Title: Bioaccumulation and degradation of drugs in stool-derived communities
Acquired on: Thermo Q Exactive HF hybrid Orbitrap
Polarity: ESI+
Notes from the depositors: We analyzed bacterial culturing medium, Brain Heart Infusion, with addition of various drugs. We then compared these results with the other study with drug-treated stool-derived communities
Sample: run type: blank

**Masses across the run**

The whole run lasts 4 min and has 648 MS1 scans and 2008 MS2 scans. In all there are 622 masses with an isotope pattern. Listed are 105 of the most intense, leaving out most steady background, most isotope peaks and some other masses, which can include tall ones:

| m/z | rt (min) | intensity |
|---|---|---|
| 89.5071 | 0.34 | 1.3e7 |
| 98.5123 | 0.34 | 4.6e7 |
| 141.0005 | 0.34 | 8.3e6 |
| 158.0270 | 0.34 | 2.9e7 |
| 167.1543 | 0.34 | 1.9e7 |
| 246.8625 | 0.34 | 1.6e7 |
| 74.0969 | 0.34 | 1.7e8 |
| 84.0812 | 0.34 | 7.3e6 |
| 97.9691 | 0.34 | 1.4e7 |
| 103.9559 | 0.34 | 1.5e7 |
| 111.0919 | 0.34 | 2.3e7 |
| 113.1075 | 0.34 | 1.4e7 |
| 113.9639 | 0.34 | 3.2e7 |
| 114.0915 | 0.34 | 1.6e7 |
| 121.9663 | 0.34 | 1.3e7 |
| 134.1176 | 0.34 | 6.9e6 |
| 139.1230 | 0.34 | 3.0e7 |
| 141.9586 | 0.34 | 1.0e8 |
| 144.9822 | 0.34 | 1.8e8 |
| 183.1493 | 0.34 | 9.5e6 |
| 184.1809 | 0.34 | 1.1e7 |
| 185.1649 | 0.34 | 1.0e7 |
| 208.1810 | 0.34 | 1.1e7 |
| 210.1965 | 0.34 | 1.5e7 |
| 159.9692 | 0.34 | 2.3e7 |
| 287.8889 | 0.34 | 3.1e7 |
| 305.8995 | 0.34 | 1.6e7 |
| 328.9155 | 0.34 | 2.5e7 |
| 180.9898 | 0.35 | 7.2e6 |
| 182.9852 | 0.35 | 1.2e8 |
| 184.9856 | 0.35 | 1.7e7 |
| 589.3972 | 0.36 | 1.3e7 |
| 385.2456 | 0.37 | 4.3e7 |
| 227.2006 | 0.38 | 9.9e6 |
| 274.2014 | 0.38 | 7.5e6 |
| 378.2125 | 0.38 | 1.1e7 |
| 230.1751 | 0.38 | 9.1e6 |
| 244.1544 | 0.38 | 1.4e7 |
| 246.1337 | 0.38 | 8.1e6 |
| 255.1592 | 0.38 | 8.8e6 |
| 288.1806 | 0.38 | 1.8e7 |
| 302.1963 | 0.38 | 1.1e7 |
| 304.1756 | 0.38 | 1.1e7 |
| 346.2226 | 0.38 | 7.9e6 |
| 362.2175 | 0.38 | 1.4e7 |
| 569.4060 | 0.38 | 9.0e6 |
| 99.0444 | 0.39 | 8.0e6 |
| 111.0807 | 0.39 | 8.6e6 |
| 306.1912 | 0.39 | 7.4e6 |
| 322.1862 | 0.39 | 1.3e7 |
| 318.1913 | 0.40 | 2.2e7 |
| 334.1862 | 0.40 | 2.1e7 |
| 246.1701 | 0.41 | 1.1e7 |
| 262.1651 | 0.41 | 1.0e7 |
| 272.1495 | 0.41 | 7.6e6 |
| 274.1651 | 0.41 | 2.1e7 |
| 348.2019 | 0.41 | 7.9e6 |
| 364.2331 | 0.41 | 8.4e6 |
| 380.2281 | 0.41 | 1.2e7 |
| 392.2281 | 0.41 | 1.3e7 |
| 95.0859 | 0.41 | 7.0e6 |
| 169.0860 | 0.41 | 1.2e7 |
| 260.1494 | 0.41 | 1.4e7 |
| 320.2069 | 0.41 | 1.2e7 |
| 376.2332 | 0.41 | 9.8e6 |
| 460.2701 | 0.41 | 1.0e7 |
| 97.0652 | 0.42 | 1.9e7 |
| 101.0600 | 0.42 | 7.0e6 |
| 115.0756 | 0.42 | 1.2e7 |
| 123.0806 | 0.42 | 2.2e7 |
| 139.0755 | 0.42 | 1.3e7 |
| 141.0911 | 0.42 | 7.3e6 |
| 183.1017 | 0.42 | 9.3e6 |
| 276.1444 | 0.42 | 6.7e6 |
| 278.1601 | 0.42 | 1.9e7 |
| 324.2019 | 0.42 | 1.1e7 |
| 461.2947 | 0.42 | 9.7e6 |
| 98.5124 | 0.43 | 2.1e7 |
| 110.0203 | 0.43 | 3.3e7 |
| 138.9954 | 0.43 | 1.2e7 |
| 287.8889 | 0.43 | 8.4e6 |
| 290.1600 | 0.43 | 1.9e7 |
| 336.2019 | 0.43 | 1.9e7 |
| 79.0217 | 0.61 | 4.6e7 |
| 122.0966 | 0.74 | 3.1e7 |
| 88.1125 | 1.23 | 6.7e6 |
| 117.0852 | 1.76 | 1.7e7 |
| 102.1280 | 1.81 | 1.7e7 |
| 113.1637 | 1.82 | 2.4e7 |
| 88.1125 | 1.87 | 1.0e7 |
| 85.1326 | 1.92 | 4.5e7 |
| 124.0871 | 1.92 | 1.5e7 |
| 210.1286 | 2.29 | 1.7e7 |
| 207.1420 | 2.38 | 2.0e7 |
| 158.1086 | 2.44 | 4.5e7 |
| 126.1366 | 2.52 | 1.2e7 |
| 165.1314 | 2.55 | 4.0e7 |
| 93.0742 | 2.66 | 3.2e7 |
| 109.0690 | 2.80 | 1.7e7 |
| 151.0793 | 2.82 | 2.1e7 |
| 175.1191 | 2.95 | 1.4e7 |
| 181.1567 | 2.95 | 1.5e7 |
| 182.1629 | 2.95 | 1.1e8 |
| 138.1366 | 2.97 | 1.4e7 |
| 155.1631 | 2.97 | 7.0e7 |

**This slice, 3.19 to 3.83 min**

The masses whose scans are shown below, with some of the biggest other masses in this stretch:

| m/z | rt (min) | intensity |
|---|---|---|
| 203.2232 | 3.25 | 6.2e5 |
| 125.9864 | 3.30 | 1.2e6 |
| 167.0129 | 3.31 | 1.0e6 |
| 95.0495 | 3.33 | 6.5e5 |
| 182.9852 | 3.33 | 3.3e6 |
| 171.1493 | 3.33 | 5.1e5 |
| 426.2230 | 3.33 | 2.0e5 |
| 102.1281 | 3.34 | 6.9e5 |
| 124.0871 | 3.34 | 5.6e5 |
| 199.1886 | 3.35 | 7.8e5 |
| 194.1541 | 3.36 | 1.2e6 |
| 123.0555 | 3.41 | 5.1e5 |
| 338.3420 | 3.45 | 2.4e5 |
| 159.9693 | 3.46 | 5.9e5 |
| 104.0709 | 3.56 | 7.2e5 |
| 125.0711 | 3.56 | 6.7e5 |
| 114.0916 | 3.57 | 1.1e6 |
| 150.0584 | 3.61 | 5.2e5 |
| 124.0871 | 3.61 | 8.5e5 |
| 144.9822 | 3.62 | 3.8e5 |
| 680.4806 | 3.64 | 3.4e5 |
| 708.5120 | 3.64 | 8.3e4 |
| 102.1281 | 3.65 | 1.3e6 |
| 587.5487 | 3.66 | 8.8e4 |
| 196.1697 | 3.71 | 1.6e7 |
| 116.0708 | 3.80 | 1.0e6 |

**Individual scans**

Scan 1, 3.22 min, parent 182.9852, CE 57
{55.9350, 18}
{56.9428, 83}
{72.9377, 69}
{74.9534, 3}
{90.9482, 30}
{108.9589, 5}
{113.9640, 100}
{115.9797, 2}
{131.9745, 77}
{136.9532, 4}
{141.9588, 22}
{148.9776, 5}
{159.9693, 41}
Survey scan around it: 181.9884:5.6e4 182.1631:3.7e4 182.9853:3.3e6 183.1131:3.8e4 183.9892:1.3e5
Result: Reads as inorganic or metal-containing ion. Estimated probability 0.80.

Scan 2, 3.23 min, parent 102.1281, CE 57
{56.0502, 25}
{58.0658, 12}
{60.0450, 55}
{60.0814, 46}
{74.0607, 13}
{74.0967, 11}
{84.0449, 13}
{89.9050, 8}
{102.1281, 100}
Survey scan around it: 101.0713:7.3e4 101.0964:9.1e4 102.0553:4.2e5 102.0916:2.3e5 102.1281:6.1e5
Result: Composition C6H16N+; not identified further. The spectrum may be mixed.

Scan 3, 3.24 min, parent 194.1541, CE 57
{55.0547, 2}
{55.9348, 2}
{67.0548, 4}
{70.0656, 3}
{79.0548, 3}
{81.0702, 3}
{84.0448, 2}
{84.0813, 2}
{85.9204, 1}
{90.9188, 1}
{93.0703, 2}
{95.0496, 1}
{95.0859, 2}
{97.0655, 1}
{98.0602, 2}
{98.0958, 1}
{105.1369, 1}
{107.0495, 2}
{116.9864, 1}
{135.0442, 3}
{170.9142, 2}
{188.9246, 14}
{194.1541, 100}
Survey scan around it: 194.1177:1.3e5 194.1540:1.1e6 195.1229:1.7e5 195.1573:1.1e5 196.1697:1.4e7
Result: Composition C12H20NO+; not identified further. Estimated probability 0.99.
Fragment ions: 194.1541: precursor | 107.0495: C7H7O+ loss of C5H13N | 98.0602: C5H8NO+ loss of C7H12 | 97.0655: C6H9O+ loss of C6H11N | 95.0859: C7H11+ loss of C5H9NO | 95.0496: C6H7O+ loss of C6H13N | 93.0703: C7H9+ | 84.0813: C5H10N+ | 84.0448: C4H6NO+ | 81.0702: C6H9+ | 79.0548: C6H7+ | 70.0656: C4H8N+ | 67.0548: C5H7+ | 55.0547: C4H7+

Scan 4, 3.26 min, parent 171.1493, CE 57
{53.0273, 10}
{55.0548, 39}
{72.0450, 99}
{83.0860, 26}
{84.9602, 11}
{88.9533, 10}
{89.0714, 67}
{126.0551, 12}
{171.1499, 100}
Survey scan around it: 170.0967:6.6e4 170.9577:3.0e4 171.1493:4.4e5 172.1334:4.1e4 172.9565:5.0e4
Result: [M+H]+ of C9H18N2O; best candidate, uncertain: 3-Cyclohexyl-1,1-dimethylurea, CN(C)C(=O)NC1CCCCC1. Estimated probability 0.55.
Fragment ions: 171.1499: precursor | 89.0714: C3H9N2O+ loss of C6H10 | 83.0860: C6H11+ loss of C3H8N2O | 72.0450: C3H6NO+ loss of C6H13N | 55.0548: C4H7+
Structure candidates for C9H18N2O [M+H]+, most likely first: 3-Cyclohexyl-1,1-dimethylurea, CN(C)C(=O)NC1CCCCC1 0.55 | something else 0.45

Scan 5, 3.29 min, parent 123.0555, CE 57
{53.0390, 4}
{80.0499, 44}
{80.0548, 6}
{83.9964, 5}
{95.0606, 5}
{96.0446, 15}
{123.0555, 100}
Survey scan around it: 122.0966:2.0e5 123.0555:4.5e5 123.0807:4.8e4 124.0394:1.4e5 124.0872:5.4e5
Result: [M+H]+ of C6H6N2O, probably Nicotinamide, NC(=O)c1cccnc1. Estimated probability 0.88. Likely class: Pyridines and derivatives.
Fragment ions: 123.0555: precursor | 96.0446: C5H6NO+ loss of HCN | 95.0606: C5H7N2+ loss of CO | 80.0499: C5H6N+ loss of HNCO | 53.0390: C4H5+ loss of C2H2N2O
Structure candidates for C6H6N2O [M+H]+, most likely first: Nicotinamide, NC(=O)c1cccnc1 0.88 | Isonicotinamide, NC(=O)c1ccncc1 0.04 | something else 0.08

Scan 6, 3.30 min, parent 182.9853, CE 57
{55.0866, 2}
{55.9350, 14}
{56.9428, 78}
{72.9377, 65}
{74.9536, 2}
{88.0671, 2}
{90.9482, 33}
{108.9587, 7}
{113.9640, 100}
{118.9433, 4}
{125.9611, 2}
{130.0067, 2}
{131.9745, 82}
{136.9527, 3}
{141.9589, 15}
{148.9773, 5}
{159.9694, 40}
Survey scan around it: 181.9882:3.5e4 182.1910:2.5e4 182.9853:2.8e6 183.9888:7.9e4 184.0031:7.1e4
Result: Reads as inorganic or metal-containing ion. Estimated probability 0.80.

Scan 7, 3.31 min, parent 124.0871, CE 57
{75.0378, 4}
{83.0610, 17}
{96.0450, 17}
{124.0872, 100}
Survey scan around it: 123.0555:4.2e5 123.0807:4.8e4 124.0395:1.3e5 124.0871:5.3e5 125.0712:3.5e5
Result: Tentative composition C6H10N3+.

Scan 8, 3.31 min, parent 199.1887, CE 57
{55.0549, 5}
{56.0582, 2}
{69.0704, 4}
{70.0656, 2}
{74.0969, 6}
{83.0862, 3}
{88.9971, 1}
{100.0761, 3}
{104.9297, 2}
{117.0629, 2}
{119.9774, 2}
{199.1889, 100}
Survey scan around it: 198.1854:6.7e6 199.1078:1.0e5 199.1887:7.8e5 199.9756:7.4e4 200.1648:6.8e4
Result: [M+H]+ of C12H23NO, probably Azacyclotridecan-2-one, O=C1CCCCCCCCCCCN1. What was isolated is the M+1 isotope of that ion. Estimated probability 0.72.

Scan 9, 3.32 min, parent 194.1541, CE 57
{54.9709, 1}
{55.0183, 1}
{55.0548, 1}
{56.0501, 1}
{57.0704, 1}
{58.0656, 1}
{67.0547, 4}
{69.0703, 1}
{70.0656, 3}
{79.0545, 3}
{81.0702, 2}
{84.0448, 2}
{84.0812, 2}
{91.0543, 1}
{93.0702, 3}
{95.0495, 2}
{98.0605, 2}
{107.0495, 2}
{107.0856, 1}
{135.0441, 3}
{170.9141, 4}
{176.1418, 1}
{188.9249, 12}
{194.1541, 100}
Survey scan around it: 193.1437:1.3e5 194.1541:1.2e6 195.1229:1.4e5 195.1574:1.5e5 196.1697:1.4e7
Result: Composition C12H20NO+; not identified further. Estimated probability 0.99.
Fragment ions: 194.1541: precursor | 107.0856: C8H11+ loss of C4H9NO | 107.0495: C7H7O+ loss of C5H13N | 98.0605: C5H8NO+ loss of C7H12 | 95.0495: C6H7O+ loss of C6H13N | 93.0702: C7H9+ | 91.0543: C7H7+ | 84.0812: C5H10N+ | 84.0448: C4H6NO+ | 81.0702: C6H9+ | 79.0545: C6H7+ | 70.0656: C4H8N+ | 69.0703: C5H9+ | 67.0547: C5H7+ | 58.0656: C3H8N+ | 57.0704: C4H9+ | 56.0501: C3H6N+ | 55.0548: C4H7+ | 55.0183: C3H3O+

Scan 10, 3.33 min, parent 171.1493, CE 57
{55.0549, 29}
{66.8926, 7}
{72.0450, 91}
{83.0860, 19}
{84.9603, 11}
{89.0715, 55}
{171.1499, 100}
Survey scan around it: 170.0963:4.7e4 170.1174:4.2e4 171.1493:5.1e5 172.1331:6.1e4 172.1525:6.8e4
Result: Likely formula C9H18N2O ([M+H]+, ion C9H19N2O+). Estimated probability 0.89.
Fragment ions: 171.1499: precursor | 89.0715: C3H9N2O+ loss of C6H10 | 83.0860: C6H11+ loss of C3H8N2O | 72.0450: C3H6NO+ loss of C6H13N | 55.0549: C4H7+
Structure candidates for C9H18N2O [M+H]+, most likely first: 3-Cyclohexyl-1,1-dimethylurea, CN(C)C(=O)NC1CCCCC1 0.28 | something else 0.72

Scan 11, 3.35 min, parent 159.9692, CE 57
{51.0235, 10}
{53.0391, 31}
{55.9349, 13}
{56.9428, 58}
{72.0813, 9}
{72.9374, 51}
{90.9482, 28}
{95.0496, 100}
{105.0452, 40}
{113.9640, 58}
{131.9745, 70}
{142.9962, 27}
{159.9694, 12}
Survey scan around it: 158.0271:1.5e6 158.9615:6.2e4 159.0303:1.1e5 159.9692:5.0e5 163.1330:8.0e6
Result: Likely iron adduct ion: FeC3H6NO3+. Estimated probability 0.97.

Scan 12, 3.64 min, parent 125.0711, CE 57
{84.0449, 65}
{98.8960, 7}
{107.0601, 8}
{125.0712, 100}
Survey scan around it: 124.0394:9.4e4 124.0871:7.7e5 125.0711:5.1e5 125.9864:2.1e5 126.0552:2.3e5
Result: Composition C6H9N2O+; not identified further. Estimated probability 0.98.
Fragment ions: 125.0712: precursor | 107.0601: C6H7N2+ loss of H2O | 84.0449: C4H6NO+ loss of C2H3N

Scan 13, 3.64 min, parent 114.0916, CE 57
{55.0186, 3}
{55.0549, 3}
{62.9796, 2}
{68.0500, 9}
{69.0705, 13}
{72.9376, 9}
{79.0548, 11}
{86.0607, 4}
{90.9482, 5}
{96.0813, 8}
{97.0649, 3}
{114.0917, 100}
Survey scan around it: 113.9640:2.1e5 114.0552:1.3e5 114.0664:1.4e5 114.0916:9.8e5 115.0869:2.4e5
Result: Composition C6H12NO+; not identified further. Estimated probability 1.00.
Fragment ions: 114.0917: precursor | 97.0649: C6H9O+ loss of NH3 | 96.0813: C6H10N+ loss of H2O | 86.0607: C4H8NO+ loss of C2H4 | 79.0548: C6H7+ loss of H2O + NH3 | 69.0705: C5H9+ loss of CH3NO | 68.0500: C4H6N+ loss of C2H6O | 55.0549: C4H7+ loss of C2H5NO | 55.0186: C3H3O+ loss of C3H9N

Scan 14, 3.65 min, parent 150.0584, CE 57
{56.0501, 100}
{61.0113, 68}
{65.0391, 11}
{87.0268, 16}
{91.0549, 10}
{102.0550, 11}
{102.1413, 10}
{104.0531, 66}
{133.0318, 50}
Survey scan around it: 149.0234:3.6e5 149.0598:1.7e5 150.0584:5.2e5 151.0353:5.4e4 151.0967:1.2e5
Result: Neutral formula C5H11NO2S ([M+H]+); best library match Methionine, SMILES CSCCC(N)C(=O)O. Isomers are not excluded.
Fragment ions: 133.0318: C5H9O2S+ loss of NH3 | 104.0531: C4H10NS+ loss of CH2O2 | 102.0550: C4H8NO2+ loss of CH4S | 87.0268: C4H7S+ loss of CH5NO2 | 61.0113: C2H5S+ loss of C3H7NO2 | 56.0501: C3H6N+ loss of C2H6O2S

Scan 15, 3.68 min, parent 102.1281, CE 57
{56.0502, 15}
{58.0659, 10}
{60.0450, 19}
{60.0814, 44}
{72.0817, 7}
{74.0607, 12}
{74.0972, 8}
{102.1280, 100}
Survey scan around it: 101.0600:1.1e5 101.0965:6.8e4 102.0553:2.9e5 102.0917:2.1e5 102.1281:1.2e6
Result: Composition C6H16N+; not identified further. Estimated probability 0.99.
Fragment ions: 102.1280: precursor | 74.0972: C4H12N+ loss of C2H4 | 72.0817: C4H10N+ loss of C2H6 | 60.0814: C3H10N+ loss of C3H6 | 58.0659: C3H8N+ loss of C3H8

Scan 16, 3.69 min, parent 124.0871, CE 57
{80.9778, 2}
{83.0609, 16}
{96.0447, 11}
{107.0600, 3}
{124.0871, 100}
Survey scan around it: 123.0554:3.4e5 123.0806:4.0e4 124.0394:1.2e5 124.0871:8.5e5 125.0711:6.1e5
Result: Composition C6H10N3+; not identified further. Estimated probability 1.00.
Fragment ions: 124.0871: precursor | 107.0600: C6H7N2+ loss of NH3 | 83.0609: C4H7N2+ loss of C2H3N

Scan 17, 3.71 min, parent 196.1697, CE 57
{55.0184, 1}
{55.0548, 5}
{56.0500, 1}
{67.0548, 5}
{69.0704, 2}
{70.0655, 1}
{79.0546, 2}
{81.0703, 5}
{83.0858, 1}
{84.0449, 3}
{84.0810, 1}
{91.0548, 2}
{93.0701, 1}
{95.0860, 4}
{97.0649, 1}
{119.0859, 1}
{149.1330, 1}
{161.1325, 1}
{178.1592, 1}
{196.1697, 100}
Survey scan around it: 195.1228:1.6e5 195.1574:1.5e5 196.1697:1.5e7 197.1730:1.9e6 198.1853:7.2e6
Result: Likely formula C12H21NO ([M+H]+, ion C12H22NO+). Estimated probability 0.75.
Fragment ions: 196.1697: precursor | 178.1592: C12H20N+ loss of H2O | 161.1325: C12H17+ loss of H2O + NH3 | 149.1330: C11H17+ loss of CH5NO | 119.0859: C9H11+ | 97.0649: C6H9O+ loss of C6H13N | 95.0860: C7H11+ | 93.0701: C7H9+ | 91.0548: C7H7+ | 84.0810: C5H10N+ | 84.0449: C4H6NO+ | 83.0858: C6H11+ | 81.0703: C6H9+ | 79.0546: C6H7+ | 70.0655: C4H8N+ | 69.0704: C5H9+ | 67.0548: C5H7+ | 56.0500: C3H6N+ | 55.0548: C4H7+ | 55.0184: C3H3O+
Structure candidates for C12H21NO [M+H]+, most likely first: 5-[(E)-oct-1-enyl]pyrrolidin-2-one, CCCCCCC=CC1CCC(=O)N1 0.16 | something else 0.84

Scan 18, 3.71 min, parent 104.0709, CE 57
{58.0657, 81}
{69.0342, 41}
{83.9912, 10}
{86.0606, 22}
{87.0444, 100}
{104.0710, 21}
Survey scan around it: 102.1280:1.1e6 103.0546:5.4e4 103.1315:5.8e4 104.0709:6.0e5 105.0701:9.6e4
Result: Likely formula C4H9NO2 ([M+H]+, ion C4H10NO2+). Estimated probability 0.78.
Fragment ions: 104.0710: precursor | 87.0444: C4H7O2+ loss of NH3 | 86.0606: C4H8NO+ loss of H2O | 69.0342: C4H5O+ loss of H2O + NH3 | 58.0657: C3H8N+ loss of CH2O2
Structure candidates for C4H9NO2 [M+H]+, most likely first: gamma-Aminobutyric acid, NCCCC(=O)O 0.30 | 3-Aminobutanoic acid, CC(N)CC(=O)O 0.05 | 3-(1-aminoethyl)oxiran-2-ol, CC(N)C1OC1O 0.05 | something else 0.60

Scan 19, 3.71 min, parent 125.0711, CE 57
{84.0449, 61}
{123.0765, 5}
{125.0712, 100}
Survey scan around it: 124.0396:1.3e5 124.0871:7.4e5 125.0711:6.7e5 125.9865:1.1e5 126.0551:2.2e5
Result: Composition C6H9N2O+; not identified further. Estimated probability 0.98.
Fragment ions: 125.0712: precursor | 84.0449: C4H6NO+ loss of C2H3N

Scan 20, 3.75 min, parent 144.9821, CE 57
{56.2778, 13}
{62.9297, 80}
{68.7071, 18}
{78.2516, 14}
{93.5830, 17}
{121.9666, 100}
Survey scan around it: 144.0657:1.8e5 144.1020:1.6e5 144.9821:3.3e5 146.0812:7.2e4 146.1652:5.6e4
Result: Reads as inorganic or metal-containing ion. Estimated probability 0.80.

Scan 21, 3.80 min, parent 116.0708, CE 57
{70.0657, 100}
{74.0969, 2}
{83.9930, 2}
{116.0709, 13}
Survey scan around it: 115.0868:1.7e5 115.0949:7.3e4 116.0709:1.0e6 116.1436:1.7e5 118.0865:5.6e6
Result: Likely formula C5H9NO2 ([M+H]+, ion C5H10NO2+). Estimated probability 0.71.
Fragment ions: 116.0709: precursor | 70.0657: C4H8N+ loss of CH2O2
Structure candidates for C5H9NO2 [M+H]+, most likely first: Proline, O=C(O)C1CCCN1 0.36 | something else 0.64

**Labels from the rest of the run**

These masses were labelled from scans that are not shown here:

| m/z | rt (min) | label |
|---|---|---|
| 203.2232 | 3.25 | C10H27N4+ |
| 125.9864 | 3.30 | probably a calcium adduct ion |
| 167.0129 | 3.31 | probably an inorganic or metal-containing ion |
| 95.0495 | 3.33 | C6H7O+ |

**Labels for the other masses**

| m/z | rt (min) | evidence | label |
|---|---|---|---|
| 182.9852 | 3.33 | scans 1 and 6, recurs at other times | probably an inorganic or metal-containing ion (perhaps background, or a peak's tail) |
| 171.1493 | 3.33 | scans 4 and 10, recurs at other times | tentatively 3-Cyclohexyl-1,1-dimethylurea, C9H18N2O [M+H]+ (perhaps background, or a peak's tail) |
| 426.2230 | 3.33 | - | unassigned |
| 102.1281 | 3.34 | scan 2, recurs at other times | probably C6H16N+ (the spectrum may be mixed) (perhaps background, or a peak's tail) |
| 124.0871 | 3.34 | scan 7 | tentatively C6H10N3+ |
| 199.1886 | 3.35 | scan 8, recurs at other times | perhaps an isotope peak of C12H24NO+ (perhaps background, or a peak's tail) |
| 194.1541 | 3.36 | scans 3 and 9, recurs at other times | C12H20NO+ (perhaps background, or a peak's tail) |
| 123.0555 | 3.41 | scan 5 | likely Nicotinamide, C6H6N2O [M+H]+ |
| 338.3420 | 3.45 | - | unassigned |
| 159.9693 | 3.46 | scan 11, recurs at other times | probably an iron adduct ion (perhaps background, or a peak's tail) |
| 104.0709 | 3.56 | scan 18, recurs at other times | probably C4H9NO2 [M+H]+ (perhaps background, or a peak's tail) |
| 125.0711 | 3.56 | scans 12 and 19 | C6H9N2O+ |
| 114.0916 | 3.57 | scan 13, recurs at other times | C6H12NO+ (perhaps background, or a peak's tail) |
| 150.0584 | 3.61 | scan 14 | putatively Methionine, C5H11NO2S [M+H]+ |
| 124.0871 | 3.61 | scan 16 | C6H10N3+ |
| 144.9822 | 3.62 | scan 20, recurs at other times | probably an inorganic or metal-containing ion (perhaps background, or a peak's tail) |
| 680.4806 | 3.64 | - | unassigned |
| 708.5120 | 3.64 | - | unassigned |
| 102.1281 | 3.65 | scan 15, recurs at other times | C6H16N+ (perhaps background, or a peak's tail) |
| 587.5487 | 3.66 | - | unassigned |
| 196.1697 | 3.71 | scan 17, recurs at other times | probably C12H21NO [M+H]+ (perhaps background, or a peak's tail) |
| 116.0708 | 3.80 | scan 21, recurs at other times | probably C5H9NO2 [M+H]+ (perhaps background, or a peak's tail) |